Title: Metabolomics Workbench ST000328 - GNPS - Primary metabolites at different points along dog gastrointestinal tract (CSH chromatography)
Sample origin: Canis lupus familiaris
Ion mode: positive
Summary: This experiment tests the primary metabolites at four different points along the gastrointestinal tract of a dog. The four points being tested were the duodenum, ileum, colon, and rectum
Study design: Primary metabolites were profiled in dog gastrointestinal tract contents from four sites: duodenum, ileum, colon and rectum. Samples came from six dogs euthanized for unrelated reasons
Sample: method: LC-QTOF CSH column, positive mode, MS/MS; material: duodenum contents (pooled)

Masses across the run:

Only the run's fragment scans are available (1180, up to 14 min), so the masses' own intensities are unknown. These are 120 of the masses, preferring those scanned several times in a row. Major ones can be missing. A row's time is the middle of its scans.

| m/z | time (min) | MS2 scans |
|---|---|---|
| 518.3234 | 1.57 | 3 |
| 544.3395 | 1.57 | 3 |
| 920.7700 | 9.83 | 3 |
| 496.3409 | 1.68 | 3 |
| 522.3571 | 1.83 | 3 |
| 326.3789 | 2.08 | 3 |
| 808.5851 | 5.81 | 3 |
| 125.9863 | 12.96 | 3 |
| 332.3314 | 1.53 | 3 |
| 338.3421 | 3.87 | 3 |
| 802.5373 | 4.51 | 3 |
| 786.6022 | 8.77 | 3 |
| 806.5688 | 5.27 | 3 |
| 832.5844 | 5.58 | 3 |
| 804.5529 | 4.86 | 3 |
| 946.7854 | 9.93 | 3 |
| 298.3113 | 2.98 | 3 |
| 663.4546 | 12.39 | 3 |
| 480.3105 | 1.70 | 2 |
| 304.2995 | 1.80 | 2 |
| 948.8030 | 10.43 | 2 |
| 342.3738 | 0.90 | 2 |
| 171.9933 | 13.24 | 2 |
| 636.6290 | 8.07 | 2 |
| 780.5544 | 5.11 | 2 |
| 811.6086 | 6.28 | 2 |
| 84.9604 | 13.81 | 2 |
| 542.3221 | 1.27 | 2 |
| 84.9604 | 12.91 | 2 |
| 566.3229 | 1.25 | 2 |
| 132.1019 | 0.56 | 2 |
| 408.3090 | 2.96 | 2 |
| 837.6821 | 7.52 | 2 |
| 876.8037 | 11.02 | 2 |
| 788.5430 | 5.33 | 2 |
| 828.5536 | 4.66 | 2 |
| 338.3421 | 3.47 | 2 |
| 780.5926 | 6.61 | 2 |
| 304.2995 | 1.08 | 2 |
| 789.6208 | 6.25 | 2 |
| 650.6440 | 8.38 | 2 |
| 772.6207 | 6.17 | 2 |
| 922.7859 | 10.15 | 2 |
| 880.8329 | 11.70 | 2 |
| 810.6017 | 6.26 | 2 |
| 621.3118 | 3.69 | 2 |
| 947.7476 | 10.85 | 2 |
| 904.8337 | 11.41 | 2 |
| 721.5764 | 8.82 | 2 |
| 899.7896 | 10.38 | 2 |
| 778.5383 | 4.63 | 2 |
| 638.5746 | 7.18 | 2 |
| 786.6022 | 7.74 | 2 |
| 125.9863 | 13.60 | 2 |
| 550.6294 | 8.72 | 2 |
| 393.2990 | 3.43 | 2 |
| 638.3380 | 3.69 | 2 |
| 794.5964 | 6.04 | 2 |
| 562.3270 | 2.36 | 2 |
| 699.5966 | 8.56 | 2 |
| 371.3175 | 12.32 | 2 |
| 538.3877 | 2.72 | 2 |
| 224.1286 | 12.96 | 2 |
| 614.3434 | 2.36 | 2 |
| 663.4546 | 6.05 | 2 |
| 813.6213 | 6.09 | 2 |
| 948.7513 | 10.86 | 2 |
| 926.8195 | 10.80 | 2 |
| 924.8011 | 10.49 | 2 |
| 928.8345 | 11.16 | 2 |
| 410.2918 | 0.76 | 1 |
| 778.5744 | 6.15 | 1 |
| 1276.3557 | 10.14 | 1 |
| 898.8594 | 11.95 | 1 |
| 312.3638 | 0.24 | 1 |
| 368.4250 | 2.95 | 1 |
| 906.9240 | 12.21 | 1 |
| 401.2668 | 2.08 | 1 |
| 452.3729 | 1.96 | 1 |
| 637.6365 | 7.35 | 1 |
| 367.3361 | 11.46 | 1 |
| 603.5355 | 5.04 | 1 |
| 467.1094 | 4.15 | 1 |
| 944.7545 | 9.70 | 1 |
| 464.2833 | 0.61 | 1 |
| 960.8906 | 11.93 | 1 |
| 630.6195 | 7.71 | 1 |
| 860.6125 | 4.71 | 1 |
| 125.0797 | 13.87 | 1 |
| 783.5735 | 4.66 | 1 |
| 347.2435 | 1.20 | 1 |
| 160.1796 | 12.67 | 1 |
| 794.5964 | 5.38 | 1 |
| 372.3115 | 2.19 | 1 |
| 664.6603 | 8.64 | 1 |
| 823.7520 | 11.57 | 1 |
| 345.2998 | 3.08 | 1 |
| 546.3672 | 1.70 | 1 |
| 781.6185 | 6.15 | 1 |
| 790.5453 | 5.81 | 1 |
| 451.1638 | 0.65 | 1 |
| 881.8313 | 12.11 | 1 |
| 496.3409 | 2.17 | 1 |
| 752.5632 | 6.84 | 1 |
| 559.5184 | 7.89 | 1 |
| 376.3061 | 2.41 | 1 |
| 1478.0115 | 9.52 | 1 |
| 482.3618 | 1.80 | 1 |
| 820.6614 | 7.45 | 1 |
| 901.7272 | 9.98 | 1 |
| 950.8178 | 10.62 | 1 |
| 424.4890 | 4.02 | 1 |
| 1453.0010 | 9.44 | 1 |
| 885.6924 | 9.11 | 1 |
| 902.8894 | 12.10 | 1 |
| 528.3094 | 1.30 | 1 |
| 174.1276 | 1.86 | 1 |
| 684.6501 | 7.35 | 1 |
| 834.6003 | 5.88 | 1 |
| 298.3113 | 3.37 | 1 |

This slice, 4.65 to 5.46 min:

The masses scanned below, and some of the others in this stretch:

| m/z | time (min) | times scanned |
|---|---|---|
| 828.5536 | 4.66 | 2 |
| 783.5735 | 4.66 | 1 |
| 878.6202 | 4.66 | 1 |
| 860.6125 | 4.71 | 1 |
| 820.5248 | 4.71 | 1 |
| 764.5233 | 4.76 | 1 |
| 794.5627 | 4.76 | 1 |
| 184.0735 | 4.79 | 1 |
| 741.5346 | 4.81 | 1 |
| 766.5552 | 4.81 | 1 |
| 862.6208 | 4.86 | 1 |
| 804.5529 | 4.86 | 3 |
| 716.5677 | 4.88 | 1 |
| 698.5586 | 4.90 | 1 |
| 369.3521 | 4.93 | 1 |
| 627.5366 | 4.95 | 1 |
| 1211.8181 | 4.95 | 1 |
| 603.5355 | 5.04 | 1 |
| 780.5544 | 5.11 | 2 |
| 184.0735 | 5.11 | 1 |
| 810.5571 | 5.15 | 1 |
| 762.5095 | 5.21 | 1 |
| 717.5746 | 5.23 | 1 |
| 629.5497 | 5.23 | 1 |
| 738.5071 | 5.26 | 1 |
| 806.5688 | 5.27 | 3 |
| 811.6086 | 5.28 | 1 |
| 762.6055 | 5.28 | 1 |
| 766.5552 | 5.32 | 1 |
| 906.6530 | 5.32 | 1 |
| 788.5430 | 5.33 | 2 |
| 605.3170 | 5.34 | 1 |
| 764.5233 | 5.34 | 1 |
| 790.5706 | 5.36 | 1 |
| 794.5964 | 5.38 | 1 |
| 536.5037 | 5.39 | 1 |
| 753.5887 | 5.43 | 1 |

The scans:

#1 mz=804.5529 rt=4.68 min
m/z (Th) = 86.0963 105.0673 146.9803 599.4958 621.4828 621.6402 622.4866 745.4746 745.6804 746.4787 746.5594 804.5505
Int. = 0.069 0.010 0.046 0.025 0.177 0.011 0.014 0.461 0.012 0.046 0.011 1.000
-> C44H80NNaO8P+; most likely C44H80NO8P as [M+Na]+. No structure assigned.
Annotated peaks: 86.0963 = C5H12N+; 745.4746 = C41H71NaO8P+ (C3H9N lost); 804.5505 = C44H80NNaO8P+ precursor

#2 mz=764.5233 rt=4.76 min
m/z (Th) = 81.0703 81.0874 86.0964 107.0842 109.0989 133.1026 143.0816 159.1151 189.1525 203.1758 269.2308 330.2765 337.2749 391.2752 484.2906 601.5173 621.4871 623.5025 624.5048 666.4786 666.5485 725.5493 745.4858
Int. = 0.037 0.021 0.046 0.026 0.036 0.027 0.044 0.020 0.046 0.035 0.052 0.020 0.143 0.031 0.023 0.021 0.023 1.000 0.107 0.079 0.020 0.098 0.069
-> Fragments are those of a phosphatidylethanolamine. Mass fits PE 38:6, C43H74NO8P, as [M+H]+.
Annotated peaks: 337.2749 = C21H37O3+; 623.5025 = C41H67O4+

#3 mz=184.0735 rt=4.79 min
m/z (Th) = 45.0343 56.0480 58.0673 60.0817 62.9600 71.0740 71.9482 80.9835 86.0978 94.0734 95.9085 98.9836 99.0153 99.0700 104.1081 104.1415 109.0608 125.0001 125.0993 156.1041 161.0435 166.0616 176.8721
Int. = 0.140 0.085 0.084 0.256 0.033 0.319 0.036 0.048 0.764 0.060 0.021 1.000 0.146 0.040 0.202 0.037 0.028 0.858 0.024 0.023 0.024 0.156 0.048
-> Tentative composition C5H15NO4P+. This scan alone may not settle the call.
Annotated peaks: 45.0343 = C2H5O+; 60.0817 = C3H10N+; 98.9836 = H4O4P+ (C5H11N lost); 125.0001 = C2H6O4P+ (C3H9N lost)

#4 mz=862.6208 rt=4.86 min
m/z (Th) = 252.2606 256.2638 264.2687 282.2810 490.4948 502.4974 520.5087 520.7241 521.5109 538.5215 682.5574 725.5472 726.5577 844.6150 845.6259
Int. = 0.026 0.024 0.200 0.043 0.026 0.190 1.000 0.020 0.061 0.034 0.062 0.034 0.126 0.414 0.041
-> C46H87NO13, [M+H]+: Hex2Cer 18:1;O2/16:0 or an isomer (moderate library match).
Annotated peaks: 256.2638 = C16H34NO+; 264.2687 = C18H34N+; 282.2810 = C18H36NO+; 502.4974 = C34H64NO+; 520.5087 = C34H66NO2+; 538.5215 = C34H68NO3+

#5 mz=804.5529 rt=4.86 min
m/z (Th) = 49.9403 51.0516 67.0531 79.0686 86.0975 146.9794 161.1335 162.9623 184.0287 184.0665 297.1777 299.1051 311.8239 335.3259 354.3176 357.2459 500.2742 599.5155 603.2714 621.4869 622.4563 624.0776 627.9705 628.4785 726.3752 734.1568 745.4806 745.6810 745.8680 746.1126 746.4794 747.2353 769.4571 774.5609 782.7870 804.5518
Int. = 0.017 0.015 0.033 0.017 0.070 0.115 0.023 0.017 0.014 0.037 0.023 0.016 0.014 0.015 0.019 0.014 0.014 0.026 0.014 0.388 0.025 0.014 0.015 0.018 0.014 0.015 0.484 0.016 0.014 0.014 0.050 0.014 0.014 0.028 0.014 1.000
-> C44H80NNaO8P+; most likely C44H80NO8P as [M+Na]+. No structure assigned. Class: Glycerophospholipids.
Annotated peaks: 161.1335 = C12H17+; 745.4806 = C41H71NaO8P+ (C3H9N lost); 804.5518 = C44H80NNaO8P+ precursor

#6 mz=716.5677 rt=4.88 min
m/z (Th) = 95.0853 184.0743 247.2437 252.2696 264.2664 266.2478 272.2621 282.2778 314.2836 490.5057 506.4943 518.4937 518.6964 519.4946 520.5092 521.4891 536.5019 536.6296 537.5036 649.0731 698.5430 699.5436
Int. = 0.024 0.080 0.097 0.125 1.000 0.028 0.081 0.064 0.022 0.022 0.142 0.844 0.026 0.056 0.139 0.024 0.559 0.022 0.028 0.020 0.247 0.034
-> A weak lead: HexCer 34:1;O3, C40H77NO9, [M+H]+.
Annotated peaks: 247.2437 = C18H31+; 252.2696 = C17H34N+; 282.2778 = C18H36NO+; 506.4943 = C33H64NO2+; 518.4937 = C34H64NO2+; 520.5092 = C34H66NO2+; 536.5019 = C34H66NO3+

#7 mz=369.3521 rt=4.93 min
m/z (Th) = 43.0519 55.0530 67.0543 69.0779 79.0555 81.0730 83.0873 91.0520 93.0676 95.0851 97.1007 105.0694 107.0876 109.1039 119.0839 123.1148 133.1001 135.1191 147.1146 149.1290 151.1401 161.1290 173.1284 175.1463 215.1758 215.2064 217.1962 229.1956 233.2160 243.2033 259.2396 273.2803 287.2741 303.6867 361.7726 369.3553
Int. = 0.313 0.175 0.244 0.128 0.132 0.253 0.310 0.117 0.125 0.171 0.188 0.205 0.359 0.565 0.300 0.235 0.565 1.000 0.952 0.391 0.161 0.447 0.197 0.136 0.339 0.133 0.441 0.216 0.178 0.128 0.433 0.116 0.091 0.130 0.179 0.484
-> Composition C27H45+; not identified further. Some main peaks are unassigned, so the spectrum may be mixed.

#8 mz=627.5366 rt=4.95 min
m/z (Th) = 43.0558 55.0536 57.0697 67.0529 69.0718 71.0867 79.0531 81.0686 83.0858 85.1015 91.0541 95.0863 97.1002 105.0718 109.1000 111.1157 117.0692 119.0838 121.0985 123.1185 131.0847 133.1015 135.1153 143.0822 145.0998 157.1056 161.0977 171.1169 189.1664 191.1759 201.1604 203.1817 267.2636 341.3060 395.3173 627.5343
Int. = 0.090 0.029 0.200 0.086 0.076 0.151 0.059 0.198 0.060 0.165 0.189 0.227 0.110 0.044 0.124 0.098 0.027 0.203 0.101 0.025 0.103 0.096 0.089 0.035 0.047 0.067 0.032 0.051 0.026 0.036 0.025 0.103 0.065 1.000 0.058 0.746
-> Tentative composition C41H71O4+. The call may need more than this one scan.
Annotated peaks: 57.0697 = C4H9+; 83.0858 = C6H11+; 85.1015 = C6H13+; 91.0541 = C7H7+; 95.0863 = C7H11+; 97.1002 = C7H13+; 131.0847 = C10H11+; 133.1015 = C10H13+; 171.1169 = C13H15+; 341.3060 = C21H41O3+; 395.3173 = C24H43O4+; 627.5343 = C41H71O4+ precursor

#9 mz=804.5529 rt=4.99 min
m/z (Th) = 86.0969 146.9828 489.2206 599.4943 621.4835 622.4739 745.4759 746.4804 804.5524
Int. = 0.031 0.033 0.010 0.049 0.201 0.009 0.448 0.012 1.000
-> C44H80NNaO8P+; most likely C44H80NO8P as [M+Na]+. No structure assigned. Class: Glycerophospholipids.
Annotated peaks: 86.0969 = C5H12N+; 745.4759 = C41H71NaO8P+ (C3H9N lost); 804.5524 = C44H80NNaO8P+ precursor

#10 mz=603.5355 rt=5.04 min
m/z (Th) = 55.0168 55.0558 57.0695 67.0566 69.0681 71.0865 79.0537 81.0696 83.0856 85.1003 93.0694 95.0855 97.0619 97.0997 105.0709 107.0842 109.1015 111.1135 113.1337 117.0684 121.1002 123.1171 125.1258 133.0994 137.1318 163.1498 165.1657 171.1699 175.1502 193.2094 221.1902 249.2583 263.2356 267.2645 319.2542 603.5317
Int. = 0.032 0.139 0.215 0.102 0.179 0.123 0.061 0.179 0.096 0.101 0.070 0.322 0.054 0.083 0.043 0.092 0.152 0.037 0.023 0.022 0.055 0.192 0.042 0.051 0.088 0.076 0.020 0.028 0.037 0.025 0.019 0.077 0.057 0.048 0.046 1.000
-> C39H71O4+; most likely C39H72O5 as [M+H-H2O]+. No structure assigned.
Annotated peaks: 57.0695 = C4H9+; 71.0865 = C5H11+; 79.0537 = C6H7+; 81.0696 = C6H9+; 83.0856 = C6H11+; 85.1003 = C6H13+; 93.0694 = C7H9+; 95.0855 = C7H11+; 109.1015 = C8H13+; 123.1171 = C9H15+; 137.1318 = C10H17+; 221.1902 = C15H25O+; 249.2583 = C18H33+; 263.2356 = C18H31O+; 603.5317 = C39H71O4+ precursor

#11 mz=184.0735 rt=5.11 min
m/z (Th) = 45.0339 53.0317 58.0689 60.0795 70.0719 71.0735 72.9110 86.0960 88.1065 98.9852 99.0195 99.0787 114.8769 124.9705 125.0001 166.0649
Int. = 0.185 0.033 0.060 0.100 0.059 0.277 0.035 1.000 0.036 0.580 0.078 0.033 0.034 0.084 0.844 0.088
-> Composition C5H15NO4P+; not identified further.
Annotated peaks: 45.0339 = C2H5O+; 86.0960 = C5H12N+ (H3PO4 lost); 98.9852 = H4O4P+ (C5H11N lost); 125.0001 = C2H6O4P+ (C3H9N lost)

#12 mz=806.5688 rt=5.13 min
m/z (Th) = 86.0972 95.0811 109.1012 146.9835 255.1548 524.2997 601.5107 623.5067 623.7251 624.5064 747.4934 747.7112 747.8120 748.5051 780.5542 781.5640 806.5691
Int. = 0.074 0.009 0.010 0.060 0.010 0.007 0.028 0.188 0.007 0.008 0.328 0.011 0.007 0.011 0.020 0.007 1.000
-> Probably PC 36:3, C44H82NO8P, as [M+Na]+.
Annotated peaks: 86.0972 = C5H12N+; 146.9835 = C4H4O4P+; 623.5067 = C41H67O4+; 747.4934 = C41H73NaO8P+ (C3H9N lost); 806.5691 = C44H82NNaO8P+ precursor

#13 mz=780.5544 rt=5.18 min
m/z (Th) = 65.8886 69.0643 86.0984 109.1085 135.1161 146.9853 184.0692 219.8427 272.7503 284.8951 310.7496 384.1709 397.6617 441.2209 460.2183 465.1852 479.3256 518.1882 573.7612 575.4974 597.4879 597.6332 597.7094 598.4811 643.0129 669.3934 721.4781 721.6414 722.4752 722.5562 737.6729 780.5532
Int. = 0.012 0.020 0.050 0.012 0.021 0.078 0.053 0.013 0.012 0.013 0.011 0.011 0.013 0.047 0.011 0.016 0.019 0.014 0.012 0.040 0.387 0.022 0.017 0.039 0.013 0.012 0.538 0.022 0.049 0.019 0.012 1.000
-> C42H80NNaO8P+; most likely C42H80NO8P as [M+Na]+. No structure assigned. Class: Glycerophospholipids. This scan alone may not settle the call.
Annotated peaks: 721.4781 = C39H71NaO8P+ (C3H9N lost); 722.4752 = C38H70NNaO8P+ (C4H10 lost); 780.5532 = C42H80NNaO8P+ precursor

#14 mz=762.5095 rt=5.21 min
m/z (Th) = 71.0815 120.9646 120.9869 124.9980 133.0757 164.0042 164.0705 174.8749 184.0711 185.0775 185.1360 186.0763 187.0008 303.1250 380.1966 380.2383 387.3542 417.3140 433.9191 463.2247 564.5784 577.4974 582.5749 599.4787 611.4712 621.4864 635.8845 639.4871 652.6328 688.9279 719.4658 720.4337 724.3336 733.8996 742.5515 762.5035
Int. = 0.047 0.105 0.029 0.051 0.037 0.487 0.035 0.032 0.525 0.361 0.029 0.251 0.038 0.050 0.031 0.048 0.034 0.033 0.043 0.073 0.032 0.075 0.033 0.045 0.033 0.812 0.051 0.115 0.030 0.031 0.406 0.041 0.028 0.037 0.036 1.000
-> Tentative composition C41H74NNaO8P+.
Annotated peaks: 164.0705 = C9H10NO2+; 185.0775 = C7H14NaO4+; 186.0763 = C8H12NO4+; 380.2383 = C28H30N+; 463.2247 = C23H37NaO6P+; 719.4658 = C39H69NaO8P+ (C2H5N lost); 762.5035 = C41H74NNaO8P+ precursor

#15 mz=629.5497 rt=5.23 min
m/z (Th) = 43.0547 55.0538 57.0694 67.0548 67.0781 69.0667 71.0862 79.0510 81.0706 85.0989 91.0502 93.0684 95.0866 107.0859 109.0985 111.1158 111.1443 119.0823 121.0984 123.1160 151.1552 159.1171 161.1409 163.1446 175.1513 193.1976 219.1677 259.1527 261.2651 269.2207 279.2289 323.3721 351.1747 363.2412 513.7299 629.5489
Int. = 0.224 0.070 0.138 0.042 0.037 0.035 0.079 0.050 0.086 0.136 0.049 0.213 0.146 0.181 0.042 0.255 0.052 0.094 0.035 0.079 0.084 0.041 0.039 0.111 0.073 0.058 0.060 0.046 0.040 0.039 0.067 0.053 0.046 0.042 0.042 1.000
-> Fragments with one fitting formula: 159.1171 C12H15+, 107.0859 C8H11+, 95.0866 C7H11+, 81.0706 C6H9+, 71.0862 C5H11+, 67.0548 C5H7+, 57.0694 C4H9+, 55.0538 C4H7+, 43.0547 C3H7+.

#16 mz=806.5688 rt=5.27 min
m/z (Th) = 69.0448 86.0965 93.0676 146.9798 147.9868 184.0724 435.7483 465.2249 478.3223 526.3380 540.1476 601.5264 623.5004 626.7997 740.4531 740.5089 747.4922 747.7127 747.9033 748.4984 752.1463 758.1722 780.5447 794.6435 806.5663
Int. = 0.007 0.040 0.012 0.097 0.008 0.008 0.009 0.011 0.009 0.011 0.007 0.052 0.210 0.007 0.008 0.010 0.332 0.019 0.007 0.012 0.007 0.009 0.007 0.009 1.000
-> Probably PC 36:3, C44H82NO8P, as [M+Na]+.
Annotated peaks: 86.0965 = C5H12N+; 747.4922 = C41H73NaO8P+ (C3H9N lost); 806.5663 = C44H82NNaO8P+ precursor

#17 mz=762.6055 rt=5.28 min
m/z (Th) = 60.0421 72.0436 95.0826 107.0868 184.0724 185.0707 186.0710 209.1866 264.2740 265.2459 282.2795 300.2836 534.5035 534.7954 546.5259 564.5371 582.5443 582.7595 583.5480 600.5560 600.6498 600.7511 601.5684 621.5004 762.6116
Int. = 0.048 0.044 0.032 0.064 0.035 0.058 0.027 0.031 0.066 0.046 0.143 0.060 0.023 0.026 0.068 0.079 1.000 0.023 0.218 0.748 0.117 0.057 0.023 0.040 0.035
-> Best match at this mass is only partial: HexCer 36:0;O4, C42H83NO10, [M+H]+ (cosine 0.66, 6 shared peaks).

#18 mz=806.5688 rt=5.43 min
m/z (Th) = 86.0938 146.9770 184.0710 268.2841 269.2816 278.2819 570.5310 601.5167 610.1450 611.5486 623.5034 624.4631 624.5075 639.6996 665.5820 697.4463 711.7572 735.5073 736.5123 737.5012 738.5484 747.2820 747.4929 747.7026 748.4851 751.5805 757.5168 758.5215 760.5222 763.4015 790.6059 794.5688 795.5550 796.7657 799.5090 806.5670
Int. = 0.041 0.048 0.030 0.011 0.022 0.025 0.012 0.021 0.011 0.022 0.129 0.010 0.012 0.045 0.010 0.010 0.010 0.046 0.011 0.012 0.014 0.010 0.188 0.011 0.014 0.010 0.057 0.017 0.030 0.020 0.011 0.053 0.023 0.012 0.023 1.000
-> Probably PC 38:6, C46H80NO8P, as [M+H]+.
Annotated peaks: 601.5167 = C39H69O4+; 735.5073 = C46H72O5P+; 747.4929 = C43H72O8P+ (C3H9N lost); 757.5168 = C45H74O7P+; 806.5670 = C46H81NO8P+ precursor

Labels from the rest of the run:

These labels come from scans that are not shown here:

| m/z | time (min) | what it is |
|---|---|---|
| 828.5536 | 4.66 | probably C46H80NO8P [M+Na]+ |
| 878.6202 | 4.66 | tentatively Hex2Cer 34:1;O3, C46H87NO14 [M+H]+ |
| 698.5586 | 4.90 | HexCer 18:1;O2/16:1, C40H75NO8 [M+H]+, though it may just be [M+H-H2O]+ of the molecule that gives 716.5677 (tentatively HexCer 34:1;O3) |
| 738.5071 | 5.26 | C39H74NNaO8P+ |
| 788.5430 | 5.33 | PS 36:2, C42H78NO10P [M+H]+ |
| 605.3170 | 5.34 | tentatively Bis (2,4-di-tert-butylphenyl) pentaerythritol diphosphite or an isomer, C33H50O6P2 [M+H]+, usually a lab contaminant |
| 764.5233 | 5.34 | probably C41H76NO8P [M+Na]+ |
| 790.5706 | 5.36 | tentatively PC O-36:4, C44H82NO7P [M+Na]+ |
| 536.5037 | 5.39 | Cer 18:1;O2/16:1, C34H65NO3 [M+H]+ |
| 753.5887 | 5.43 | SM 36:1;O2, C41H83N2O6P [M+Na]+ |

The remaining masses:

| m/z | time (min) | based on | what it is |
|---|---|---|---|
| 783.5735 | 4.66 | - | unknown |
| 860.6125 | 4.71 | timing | probably [M+H-H2O]+ of the molecule that gives 878.6202 (tentatively Hex2Cer 34:1;O3) |
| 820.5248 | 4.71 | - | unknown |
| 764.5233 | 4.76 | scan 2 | PE 38:6, C43H74NO8P [M+H]+ |
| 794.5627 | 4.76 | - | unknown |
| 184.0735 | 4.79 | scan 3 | tentatively C5H15NO4P+ |
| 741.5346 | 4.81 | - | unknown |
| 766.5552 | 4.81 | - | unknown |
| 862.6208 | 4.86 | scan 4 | tentatively Hex2Cer 18:1;O2/16:0 or an isomer, C46H87NO13 [M+H]+ |
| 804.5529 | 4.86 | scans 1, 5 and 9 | probably C44H80NO8P [M+Na]+ |
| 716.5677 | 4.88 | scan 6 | tentatively HexCer 34:1;O3, C40H77NO9 [M+H]+ |
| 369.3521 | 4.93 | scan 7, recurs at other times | probably C27H45+ (the spectrum may be mixed) (perhaps background, or a peak's tail) |
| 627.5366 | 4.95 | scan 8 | tentatively C41H71O4+ |
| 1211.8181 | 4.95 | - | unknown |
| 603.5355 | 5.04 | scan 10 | probably C39H72O5 [M+H-H2O]+ |
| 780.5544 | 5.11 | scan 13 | probably C42H80NO8P [M+Na]+ |
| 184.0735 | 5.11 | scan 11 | C5H15NO4P+ |
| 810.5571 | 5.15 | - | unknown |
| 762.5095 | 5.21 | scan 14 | tentatively C41H74NNaO8P+ |
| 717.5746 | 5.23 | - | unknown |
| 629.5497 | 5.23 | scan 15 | unknown |
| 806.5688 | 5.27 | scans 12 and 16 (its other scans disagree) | likely PC 36:3, C44H82NO8P [M+Na]+ |
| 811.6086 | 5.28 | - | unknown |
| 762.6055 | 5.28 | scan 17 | unknown |
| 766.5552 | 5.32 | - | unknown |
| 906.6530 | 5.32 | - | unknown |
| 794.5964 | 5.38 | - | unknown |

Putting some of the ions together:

- At 4.66 min, 2 masses probably come from one molecule, tentatively Hex2Cer 34:1;O3 (C46H87NO14): 878.6202 [M+H]+ and 860.6125 [M+H-H2O]+.